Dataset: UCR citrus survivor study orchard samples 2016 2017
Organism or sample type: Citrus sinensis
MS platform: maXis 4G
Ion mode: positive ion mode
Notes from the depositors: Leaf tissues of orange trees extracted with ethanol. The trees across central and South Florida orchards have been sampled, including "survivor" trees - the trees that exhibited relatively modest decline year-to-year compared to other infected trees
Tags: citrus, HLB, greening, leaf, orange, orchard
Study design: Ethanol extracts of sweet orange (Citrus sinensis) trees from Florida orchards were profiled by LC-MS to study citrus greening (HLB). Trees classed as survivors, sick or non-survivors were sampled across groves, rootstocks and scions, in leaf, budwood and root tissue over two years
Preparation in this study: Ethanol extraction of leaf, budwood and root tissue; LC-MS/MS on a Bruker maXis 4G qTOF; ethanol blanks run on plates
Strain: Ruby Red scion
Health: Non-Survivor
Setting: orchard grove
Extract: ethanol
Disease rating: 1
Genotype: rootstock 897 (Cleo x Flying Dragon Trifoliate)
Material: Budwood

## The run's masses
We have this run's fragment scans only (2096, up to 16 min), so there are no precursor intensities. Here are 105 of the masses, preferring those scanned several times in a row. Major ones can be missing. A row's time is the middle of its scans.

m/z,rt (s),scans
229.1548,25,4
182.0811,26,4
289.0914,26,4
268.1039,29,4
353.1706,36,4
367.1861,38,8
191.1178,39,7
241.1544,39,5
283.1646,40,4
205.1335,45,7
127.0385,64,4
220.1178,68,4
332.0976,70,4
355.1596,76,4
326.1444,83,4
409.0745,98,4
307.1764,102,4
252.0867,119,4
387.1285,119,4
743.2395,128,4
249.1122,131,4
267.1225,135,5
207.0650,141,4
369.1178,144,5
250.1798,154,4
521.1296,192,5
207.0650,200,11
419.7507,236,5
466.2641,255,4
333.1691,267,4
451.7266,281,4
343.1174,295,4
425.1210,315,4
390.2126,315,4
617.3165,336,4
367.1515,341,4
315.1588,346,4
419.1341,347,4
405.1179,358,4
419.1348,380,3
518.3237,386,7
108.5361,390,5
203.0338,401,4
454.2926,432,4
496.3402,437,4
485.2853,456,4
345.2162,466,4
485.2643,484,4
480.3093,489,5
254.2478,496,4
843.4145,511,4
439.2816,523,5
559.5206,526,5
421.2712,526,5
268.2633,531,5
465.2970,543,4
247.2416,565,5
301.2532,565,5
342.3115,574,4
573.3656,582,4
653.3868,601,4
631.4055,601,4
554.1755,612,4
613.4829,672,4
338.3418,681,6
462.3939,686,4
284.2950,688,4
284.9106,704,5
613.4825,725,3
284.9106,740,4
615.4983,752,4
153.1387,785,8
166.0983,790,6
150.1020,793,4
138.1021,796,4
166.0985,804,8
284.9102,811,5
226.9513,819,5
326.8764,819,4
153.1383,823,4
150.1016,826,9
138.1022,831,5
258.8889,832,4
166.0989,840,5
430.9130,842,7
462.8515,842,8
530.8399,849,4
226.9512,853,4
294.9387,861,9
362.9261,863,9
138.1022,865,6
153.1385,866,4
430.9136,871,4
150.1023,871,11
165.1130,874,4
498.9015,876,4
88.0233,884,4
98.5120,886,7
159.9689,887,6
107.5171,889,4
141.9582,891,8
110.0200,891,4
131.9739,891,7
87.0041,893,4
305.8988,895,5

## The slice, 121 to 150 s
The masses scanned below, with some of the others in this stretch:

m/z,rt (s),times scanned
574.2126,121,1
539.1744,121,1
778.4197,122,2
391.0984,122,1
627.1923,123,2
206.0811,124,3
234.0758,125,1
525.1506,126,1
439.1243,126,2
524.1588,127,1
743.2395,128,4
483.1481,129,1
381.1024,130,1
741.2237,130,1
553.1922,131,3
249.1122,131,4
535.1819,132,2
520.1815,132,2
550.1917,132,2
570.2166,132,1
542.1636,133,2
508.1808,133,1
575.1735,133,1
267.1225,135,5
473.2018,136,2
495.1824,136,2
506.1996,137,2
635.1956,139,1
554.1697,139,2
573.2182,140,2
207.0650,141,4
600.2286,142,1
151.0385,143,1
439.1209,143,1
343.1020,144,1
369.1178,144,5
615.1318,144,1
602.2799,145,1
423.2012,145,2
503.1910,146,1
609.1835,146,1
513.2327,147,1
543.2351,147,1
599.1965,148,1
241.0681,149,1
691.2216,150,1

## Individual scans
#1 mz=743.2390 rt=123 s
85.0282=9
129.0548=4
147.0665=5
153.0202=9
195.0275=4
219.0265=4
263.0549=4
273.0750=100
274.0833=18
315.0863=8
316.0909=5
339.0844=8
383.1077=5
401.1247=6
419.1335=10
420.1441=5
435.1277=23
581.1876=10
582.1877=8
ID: Ion C33H43O19+, likely [M+H]+ of C33H42O19; structure open. Estimated probability 0.97. Class: Flavonoids.
Annotated peaks:
- m/z 85.0282 C4H5O2+
- m/z 129.0548 C6H9O3+
- m/z 263.0549 C13H11O6+
- m/z 273.0750 C15H13O5+
- m/z 274.0833 C15H14O5+•
- m/z 315.0863 C17H15O6+
- m/z 419.1335 C21H23O9+
- m/z 435.1277 C21H23O10+
- m/z 581.1876 C27H33O14+

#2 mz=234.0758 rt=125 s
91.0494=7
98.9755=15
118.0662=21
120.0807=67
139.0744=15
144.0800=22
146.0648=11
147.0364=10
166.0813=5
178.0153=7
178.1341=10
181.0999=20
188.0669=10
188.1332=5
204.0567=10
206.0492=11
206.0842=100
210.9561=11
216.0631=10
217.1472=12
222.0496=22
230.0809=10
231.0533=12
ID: Ion formula C12H12NO4+; adduct and structure open.

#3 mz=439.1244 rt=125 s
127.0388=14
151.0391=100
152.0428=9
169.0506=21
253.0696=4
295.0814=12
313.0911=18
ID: Ion C20H23O11+, likely [M+H]+ of C20H22O11; structure open. Estimated probability 1.00. Class: Tannins.
Annotated peaks:
- m/z 127.0388 C6H7O3+
- m/z 151.0391 C8H7O3+
- m/z 253.0696 C12H13O6+
- m/z 295.0814 C14H15O7+
- m/z 313.0911 C14H17O8+
Chance of each structure for C20H22O11 [M+H]+:
- COc1cc(C(=O)OCC2OC(Oc3cc(O)cc(O)c3)C(O)C(O)C2O)ccc1O, p=24%
- COc1cc(C(=O)OCC2OC(Oc3c(C)occc3=O)C(O)C(O)C2O)ccc1O (in silico), p=15%
- other, p=61%

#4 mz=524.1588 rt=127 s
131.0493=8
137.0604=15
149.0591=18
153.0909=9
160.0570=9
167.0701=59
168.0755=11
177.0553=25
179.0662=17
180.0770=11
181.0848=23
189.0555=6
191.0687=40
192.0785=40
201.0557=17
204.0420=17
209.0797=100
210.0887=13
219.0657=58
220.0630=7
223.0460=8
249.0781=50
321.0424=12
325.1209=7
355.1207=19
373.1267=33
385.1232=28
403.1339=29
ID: Ion C24H30NO10S+, likely [M+H]+ of C24H29NO10S; structure open. Estimated probability 0.70.
Annotated peaks:
- m/z 131.0493 C9H7O+
- m/z 137.0604 C8H9O2+
- m/z 149.0591 C9H9O2+
- m/z 153.0909 C9H13O2+
- m/z 167.0701 C9H11O3+
- m/z 177.0553 C10H9O3+
- m/z 180.0770 C10H12O3+•
- m/z 181.0848 C10H13O3+
- m/z 192.0785 C11H12O3+•
- m/z 204.0420 C11H8O4+•
- m/z 209.0797 C11H13O4+
- m/z 210.0887 C11H14O4+•
- m/z 219.0657 C12H11O4+
- m/z 220.0630 C8H14NO4S+
- m/z 321.0424 C15H13O6S+
- m/z 325.1209 C23H17O2+
- m/z 355.1207 C17H23O6S+
- m/z 373.1267 C20H21O7+
Chance of each structure for C24H29NO10S [M+H]+:
- COc1cc(C2Oc3cc(C(CC=O)SCC(N)C(=O)O)cc(OC)c3OC2CO)cc(OC)c1O (in silico), p=9%
- COc1cc(C=CC(=O)O)ccc1OC(CO)C(SCC(N)C(=O)O)c1cc(OC)c(O)c(OC)c1 (in silico), p=3%
- other, p=88%

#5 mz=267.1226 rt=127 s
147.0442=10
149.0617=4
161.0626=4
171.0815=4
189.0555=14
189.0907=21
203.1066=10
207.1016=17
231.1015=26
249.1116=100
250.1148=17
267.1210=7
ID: Ion C14H19O5+, likely [M+H]+ of C14H18O5; structure open. Estimated probability 0.97. Class: Coumarans.
Annotated peaks:
- m/z 147.0442 C9H7O2+
- m/z 189.0907 C12H13O2+
- m/z 203.1066 C13H15O2+
- m/z 207.1016 C12H15O3+
- m/z 231.1015 C14H15O3+
- m/z 249.1116 C14H17O4+
- m/z 267.1210 C14H19O5+ (precursor)
Chance of each structure for C14H18O5 [M+H]+:
- CC(C)(O)C1Cc2c(ccc(CCC(=O)O)c2O)O1, p=11%
- CC(C)(O)C1Cc2ccc(CCC(=O)O)c(O)c2O1, p=9%
- CC(C)(O)C1Cc2cc(CCC(=O)O)c(O)cc2O1 (in silico), p=4%
- other, p=76%

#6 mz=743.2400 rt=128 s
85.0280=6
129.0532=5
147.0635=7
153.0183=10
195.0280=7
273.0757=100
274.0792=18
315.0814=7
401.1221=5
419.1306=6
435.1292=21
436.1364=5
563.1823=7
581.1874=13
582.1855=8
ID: Ion C33H43O19+, likely [M+H]+ of C33H42O19; structure open. Estimated probability 0.98. Class: Flavonoids.
Annotated peaks:
- m/z 85.0280 C4H5O2+
- m/z 153.0183 C7H5O4+
- m/z 195.0280 C9H7O5+
- m/z 273.0757 C15H13O5+
- m/z 401.1221 C21H21O8+
- m/z 435.1292 C21H23O10+
- m/z 563.1823 C20H35O18+
- m/z 581.1874 C27H33O14+

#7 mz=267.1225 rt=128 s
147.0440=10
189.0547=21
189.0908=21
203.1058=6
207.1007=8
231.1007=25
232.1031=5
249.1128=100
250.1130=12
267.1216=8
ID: Ion C14H19O5+, likely [M+H]+ of C14H18O5; structure open. Estimated probability 0.97. Class: Coumarans.
Annotated peaks:
- m/z 147.0440 C9H7O2+
- m/z 189.0547 C11H9O3+
- m/z 189.0908 C12H13O2+
- m/z 203.1058 C13H15O2+
- m/z 207.1007 C12H15O3+
- m/z 231.1007 C14H15O3+
- m/z 249.1128 C14H17O4+
- m/z 267.1216 C14H19O5+ (precursor)
Chance of each structure for C14H18O5 [M+H]+:
- CC(C)(O)C1Cc2c(ccc(CCC(=O)O)c2O)O1, p=11%
- CC(C)(O)C1Cc2ccc(CCC(=O)O)c(O)c2O1, p=9%
- CC(C)(O)C1Cc2cc(CCC(=O)O)c(O)cc2O1 (in silico), p=4%
- other, p=76%

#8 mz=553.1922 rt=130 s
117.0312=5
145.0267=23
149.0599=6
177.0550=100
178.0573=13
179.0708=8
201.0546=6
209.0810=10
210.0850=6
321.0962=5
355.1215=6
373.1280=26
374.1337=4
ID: Ion C26H33O13+, likely [M+H]+ of C26H32O13; structure open. Estimated probability 0.92.
Annotated peaks:
- m/z 149.0599 C9H9O2+
- m/z 177.0550 C10H9O3+
- m/z 179.0708 C10H11O3+
- m/z 201.0546 C12H9O3+
- m/z 209.0810 C11H13O4+
- m/z 321.0962 C16H17O7+
- m/z 373.1280 C20H21O7+

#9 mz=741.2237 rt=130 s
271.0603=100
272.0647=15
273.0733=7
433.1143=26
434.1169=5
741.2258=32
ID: Ion formula C33H41O19+; adduct and structure open. Estimated probability 1.00. Class: Flavonoids.
Annotated peaks:
- m/z 271.0603 C15H11O5+
- m/z 741.2258 C33H41O19+ (precursor)
Chance of each structure for C33H41O19 [M]+:
- Pelargonidin 3-robinobioside-5-glucoside, CC1OC(OCC2OC(Oc3cc4c(OC5OC(CO)C(O)C(O)C5O)cc(O)cc4[o+]c3-c3ccc(O)cc3)C(O)C(O)C2O)C(O)C(O)C1O, p=10%
- CC1OC(OCC2OC(Oc3cc4c(O)cc(OC5OC(CO)C(O)C(O)C5O)cc4[o+]c3-c3ccc(O)cc3)C(O)C(O)C2O)C(O)C(O)C1O, p=3%
- other, p=87%

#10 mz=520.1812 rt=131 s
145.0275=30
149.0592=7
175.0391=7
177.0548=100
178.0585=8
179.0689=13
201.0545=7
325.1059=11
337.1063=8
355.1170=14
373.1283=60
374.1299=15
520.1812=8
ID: Ion formula C25H30NO11+; adduct and structure open. Estimated probability 0.97. Class: Carboxylic acids and derivatives.
Annotated peaks:
- m/z 145.0275 C9H5O2+
- m/z 149.0592 C9H9O2+
- m/z 175.0391 C10H7O3+
- m/z 177.0548 C10H9O3+
- m/z 201.0545 C12H9O3+
- m/z 325.1059 C19H17O5+
- m/z 337.1063 C20H17O5+
- m/z 355.1170 C20H19O6+
- m/z 373.1283 C20H21O7+
- m/z 520.1812 C25H30NO11+ (precursor)

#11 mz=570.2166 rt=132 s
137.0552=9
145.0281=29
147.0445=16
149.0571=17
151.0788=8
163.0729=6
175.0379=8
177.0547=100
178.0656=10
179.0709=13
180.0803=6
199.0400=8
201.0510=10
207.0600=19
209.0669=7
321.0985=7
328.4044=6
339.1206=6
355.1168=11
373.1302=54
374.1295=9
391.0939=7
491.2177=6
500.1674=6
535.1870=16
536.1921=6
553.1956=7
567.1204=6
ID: Appears at about the same time as scan 8, and the two masses fit one molecule, C26H32O13, as [M+H]+ there and [M+NH4]+ here. The ion is then C26H36NO13+.
Annotated peaks:
- m/z 145.0281 C9H5O2+
- m/z 147.0445 C9H7O2+
- m/z 175.0379 C10H7O3+
- m/z 177.0547 C10H9O3+
- m/z 178.0656 C13H8N+
- m/z 179.0709 C10H11O3+
- m/z 180.0803 C13H10N+
- m/z 373.1302 C23H19NO4+•
- m/z 374.1295 C12H24NO12+

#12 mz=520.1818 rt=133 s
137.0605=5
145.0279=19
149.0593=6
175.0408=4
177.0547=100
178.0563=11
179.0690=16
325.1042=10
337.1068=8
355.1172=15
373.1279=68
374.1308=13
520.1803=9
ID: Ion formula C25H30NO11+; adduct and structure open. Estimated probability 0.97. Class: Carboxylic acids and derivatives.
Annotated peaks:
- m/z 137.0605 C8H9O2+
- m/z 145.0279 C9H5O2+
- m/z 149.0593 C9H9O2+
- m/z 177.0547 C10H9O3+
- m/z 337.1068 C20H17O5+
- m/z 355.1172 C20H19O6+
- m/z 373.1279 C20H21O7+
- m/z 520.1803 C25H30NO11+ (precursor)

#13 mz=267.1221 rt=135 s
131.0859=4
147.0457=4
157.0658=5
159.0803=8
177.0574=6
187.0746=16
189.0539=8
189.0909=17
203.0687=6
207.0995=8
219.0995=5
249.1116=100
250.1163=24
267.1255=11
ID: Ion C14H19O5+, likely [M+H]+ of C14H18O5; structure open. Estimated probability 0.92.
Annotated peaks:
- m/z 131.0859 C10H11+
- m/z 159.0803 C11H11O+
- m/z 187.0746 C12H11O2+
- m/z 189.0539 C11H9O3+
- m/z 189.0909 C12H13O2+
- m/z 249.1116 C14H17O4+
- m/z 267.1255 C14H19O5+ (precursor)

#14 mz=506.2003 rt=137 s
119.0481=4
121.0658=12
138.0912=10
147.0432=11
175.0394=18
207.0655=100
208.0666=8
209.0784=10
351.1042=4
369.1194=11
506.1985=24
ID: Ion C25H32NO10+, likely [M+H]+ of C25H31NO10; structure open. Estimated probability 0.95.
Annotated peaks:
- m/z 119.0481 C8H7O+
- m/z 138.0912 C8H12NO+
- m/z 147.0432 C9H7O2+
- m/z 175.0394 C10H7O3+
- m/z 207.0655 C11H11O4+
- m/z 369.1194 C20H19NO6+•
- m/z 506.1985 C25H32NO10+ (precursor)
Chance of each structure for C25H31NO10 [M+H]+:
- COc1cc(C=CC(=O)OCC2OC(Oc3ccc(CCN)cc3)C(O)C(O)C2O)cc(OC)c1O (in silico), p=19%
- other, p=81%

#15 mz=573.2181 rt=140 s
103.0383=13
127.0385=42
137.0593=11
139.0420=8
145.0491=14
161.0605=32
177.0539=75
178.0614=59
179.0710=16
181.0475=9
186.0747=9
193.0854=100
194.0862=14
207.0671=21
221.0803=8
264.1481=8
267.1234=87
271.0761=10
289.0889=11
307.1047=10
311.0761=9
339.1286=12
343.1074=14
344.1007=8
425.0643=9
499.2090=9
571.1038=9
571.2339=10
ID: Best ion formula, uncertain: C26H37O14+. Estimated probability 0.59.
Annotated peaks:
- m/z 103.0383 C4H7O3+
- m/z 127.0385 C6H7O3+
- m/z 137.0593 C8H9O2+
- m/z 145.0491 C6H9O4+
- m/z 161.0605 C10H9O2+
- m/z 177.0539 C10H9O3+
- m/z 178.0614 C10H10O3+•
- m/z 179.0710 C10H11O3+
- m/z 193.0854 C11H13O3+
- m/z 221.0803 C12H13O4+
- m/z 267.1234 C14H19O5+
- m/z 311.0761 C14H15O8+
- m/z 339.1286 C13H23O10+

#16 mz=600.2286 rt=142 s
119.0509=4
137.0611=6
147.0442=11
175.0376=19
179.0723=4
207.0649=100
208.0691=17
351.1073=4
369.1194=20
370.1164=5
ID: Ion C27H38NO14+, likely [M+NH4]+ of C27H34O14; structure open. Estimated probability 0.96.
Annotated peaks:
- m/z 147.0442 C9H7O2+
- m/z 207.0649 C11H11O4+
- m/z 351.1073 C17H19O8+

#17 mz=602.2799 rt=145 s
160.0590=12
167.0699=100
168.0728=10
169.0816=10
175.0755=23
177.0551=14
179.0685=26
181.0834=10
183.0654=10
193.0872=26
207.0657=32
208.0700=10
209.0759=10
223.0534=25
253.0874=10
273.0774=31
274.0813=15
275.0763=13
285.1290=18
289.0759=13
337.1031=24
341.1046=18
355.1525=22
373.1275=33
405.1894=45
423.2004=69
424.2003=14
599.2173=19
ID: Best ion formula, uncertain: C28H44NO13+. A better scan would help confirm this. Estimated probability 0.86.
Annotated peaks:
- m/z 167.0699 C9H11O3+
- m/z 175.0755 C11H11O2+
- m/z 177.0551 C10H9O3+
- m/z 183.0654 C9H11O4+
- m/z 207.0657 C11H11O4+
- m/z 253.0874 C19H11N+•
- m/z 273.0774 C18H11NO2+•
- m/z 275.0763 C11H15O8+
- m/z 289.0759 C8H17O11+
- m/z 405.1894 C22H29O7+
- m/z 423.2004 C22H31O8+

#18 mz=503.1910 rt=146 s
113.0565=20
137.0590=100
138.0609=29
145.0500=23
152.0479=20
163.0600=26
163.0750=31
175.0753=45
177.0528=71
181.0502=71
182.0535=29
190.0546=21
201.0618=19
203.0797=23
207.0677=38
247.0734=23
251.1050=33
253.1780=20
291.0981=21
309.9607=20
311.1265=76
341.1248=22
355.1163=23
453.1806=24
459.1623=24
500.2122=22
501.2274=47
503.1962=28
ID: Ion formula C26H31O10+; adduct and structure open.

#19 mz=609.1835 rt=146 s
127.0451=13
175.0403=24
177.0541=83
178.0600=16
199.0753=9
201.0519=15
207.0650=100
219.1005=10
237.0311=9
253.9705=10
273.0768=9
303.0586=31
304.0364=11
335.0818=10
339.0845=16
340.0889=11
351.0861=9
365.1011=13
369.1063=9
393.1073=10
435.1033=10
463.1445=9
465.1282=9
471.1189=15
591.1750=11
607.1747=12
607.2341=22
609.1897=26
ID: Level 4: C25H27F3N8O5S | [M+H]+.
Annotated peaks:
- m/z 591.1750 C25H26F3N8O4S+
- m/z 609.1897 C25H28F3N8O5S+ (precursor)

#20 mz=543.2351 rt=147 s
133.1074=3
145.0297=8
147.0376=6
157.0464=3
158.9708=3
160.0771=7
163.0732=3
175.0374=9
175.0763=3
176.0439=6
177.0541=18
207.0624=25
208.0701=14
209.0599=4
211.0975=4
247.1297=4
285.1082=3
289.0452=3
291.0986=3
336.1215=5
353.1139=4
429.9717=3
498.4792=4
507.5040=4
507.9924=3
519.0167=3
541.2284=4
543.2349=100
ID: Best ion formula, uncertain: C31H36NaO7+. Estimated probability 0.61.
Annotated peaks:
- m/z 157.0464 C5H10NaO4+
- m/z 163.0732 C8H12NaO2+
- m/z 175.0374 C8H8NaO3+
- m/z 176.0439 C8H9NaO3+•
- m/z 177.0541 C10H9O3+
- m/z 207.0624 C9H12NaO4+
- m/z 209.0599 C14H9O2+
- m/z 247.1297 C13H20NaO3+
- m/z 291.0986 C17H16NaO3+
- m/z 353.1139 C22H18NaO3+

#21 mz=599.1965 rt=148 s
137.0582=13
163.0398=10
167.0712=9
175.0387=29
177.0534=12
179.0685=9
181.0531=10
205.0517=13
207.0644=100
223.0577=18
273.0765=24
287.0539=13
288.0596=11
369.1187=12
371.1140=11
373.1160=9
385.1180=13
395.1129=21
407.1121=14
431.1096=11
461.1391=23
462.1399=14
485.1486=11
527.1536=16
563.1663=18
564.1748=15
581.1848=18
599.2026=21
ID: Formula only (level 4): C27H25F3N8O5, [M+H]+.
Annotated peaks:
- m/z 167.0712 C6H12FO4+
- m/z 175.0387 C10H7O3+
- m/z 181.0531 C4H7F2N4O2+
- m/z 205.0517 C9H6FN4O+
- m/z 273.0765 C16H9N4O+
- m/z 395.1129 C23H15N4O3+
- m/z 581.1848 C27H24F3N8O4+
- m/z 599.2026 C27H26F3N8O5+ (precursor)

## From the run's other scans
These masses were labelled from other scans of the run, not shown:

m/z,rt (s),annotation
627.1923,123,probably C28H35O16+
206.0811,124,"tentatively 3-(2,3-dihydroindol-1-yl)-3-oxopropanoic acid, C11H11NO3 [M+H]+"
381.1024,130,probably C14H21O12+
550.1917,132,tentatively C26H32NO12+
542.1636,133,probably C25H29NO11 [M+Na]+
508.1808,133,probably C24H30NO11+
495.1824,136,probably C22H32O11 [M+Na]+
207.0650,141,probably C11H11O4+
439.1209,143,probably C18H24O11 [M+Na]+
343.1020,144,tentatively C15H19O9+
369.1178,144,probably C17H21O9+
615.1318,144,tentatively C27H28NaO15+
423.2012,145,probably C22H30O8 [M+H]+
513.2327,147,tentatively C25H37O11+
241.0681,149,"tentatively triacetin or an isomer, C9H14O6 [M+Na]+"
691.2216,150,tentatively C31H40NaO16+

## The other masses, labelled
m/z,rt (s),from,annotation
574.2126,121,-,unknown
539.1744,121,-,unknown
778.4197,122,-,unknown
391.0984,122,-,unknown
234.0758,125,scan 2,probably C12H12NO4+
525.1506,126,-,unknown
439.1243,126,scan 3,probably C20H22O11 [M+H]+
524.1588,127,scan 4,probably C24H29NO10S [M+H]+
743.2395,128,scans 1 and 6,probably C33H42O19 [M+H]+
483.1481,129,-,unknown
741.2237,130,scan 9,C33H41O19+
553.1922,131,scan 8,probably C26H32O13 [M+H]+
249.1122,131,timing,probably [M+H-H2O]+ of the molecule that gives 267.1225 (C14H18O5)
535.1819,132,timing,probably [M+H-H2O]+ of the molecule that gives 553.1922 (C26H32O13)
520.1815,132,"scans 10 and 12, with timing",probably [M+H]+ of the molecule that gives 542.1636 (C25H29NO11)
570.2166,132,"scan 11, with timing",probably [M+NH4]+ of the molecule that gives 553.1922 (C26H32O13)
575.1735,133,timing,probably [M+Na]+ of the molecule that gives 553.1922 (C26H32O13)
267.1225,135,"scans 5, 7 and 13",probably C14H18O5 [M+H]+
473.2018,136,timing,probably [M+H]+ of the molecule that gives 495.1824 (C22H32O11)
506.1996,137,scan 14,probably C25H31NO10 [M+H]+
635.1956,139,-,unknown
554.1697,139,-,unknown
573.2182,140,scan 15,tentatively C26H37O14+
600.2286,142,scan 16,probably C27H34O14 [M+NH4]+
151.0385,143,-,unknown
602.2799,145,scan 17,tentatively C28H44NO13+
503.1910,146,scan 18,probably C26H31O10+
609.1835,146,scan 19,probably C25H27F3N8O5S [M+H]+
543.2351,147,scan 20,tentatively C31H36NaO7+
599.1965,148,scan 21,probably C27H25F3N8O5 [M+H]+

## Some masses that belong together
- At 131 s, 4 masses probably come from one molecule, C26H32O13: 553.1922 [M+H]+, 575.1735 [M+Na]+, 570.2166 [M+NH4]+ and 535.1819 [M+H-H2O]+.
- At 133 s, 2 masses probably come from one molecule, C25H29NO11: 542.1636 [M+Na]+ and 520.1815 [M+H]+.
- At 135 s, 2 masses probably come from one molecule, C14H18O5: 267.1225 [M+H]+ and 249.1122 [M+H-H2O]+.
- At 136 s, 2 masses probably come from one molecule, C22H32O11: 495.1824 [M+Na]+ and 473.2018 [M+H]+.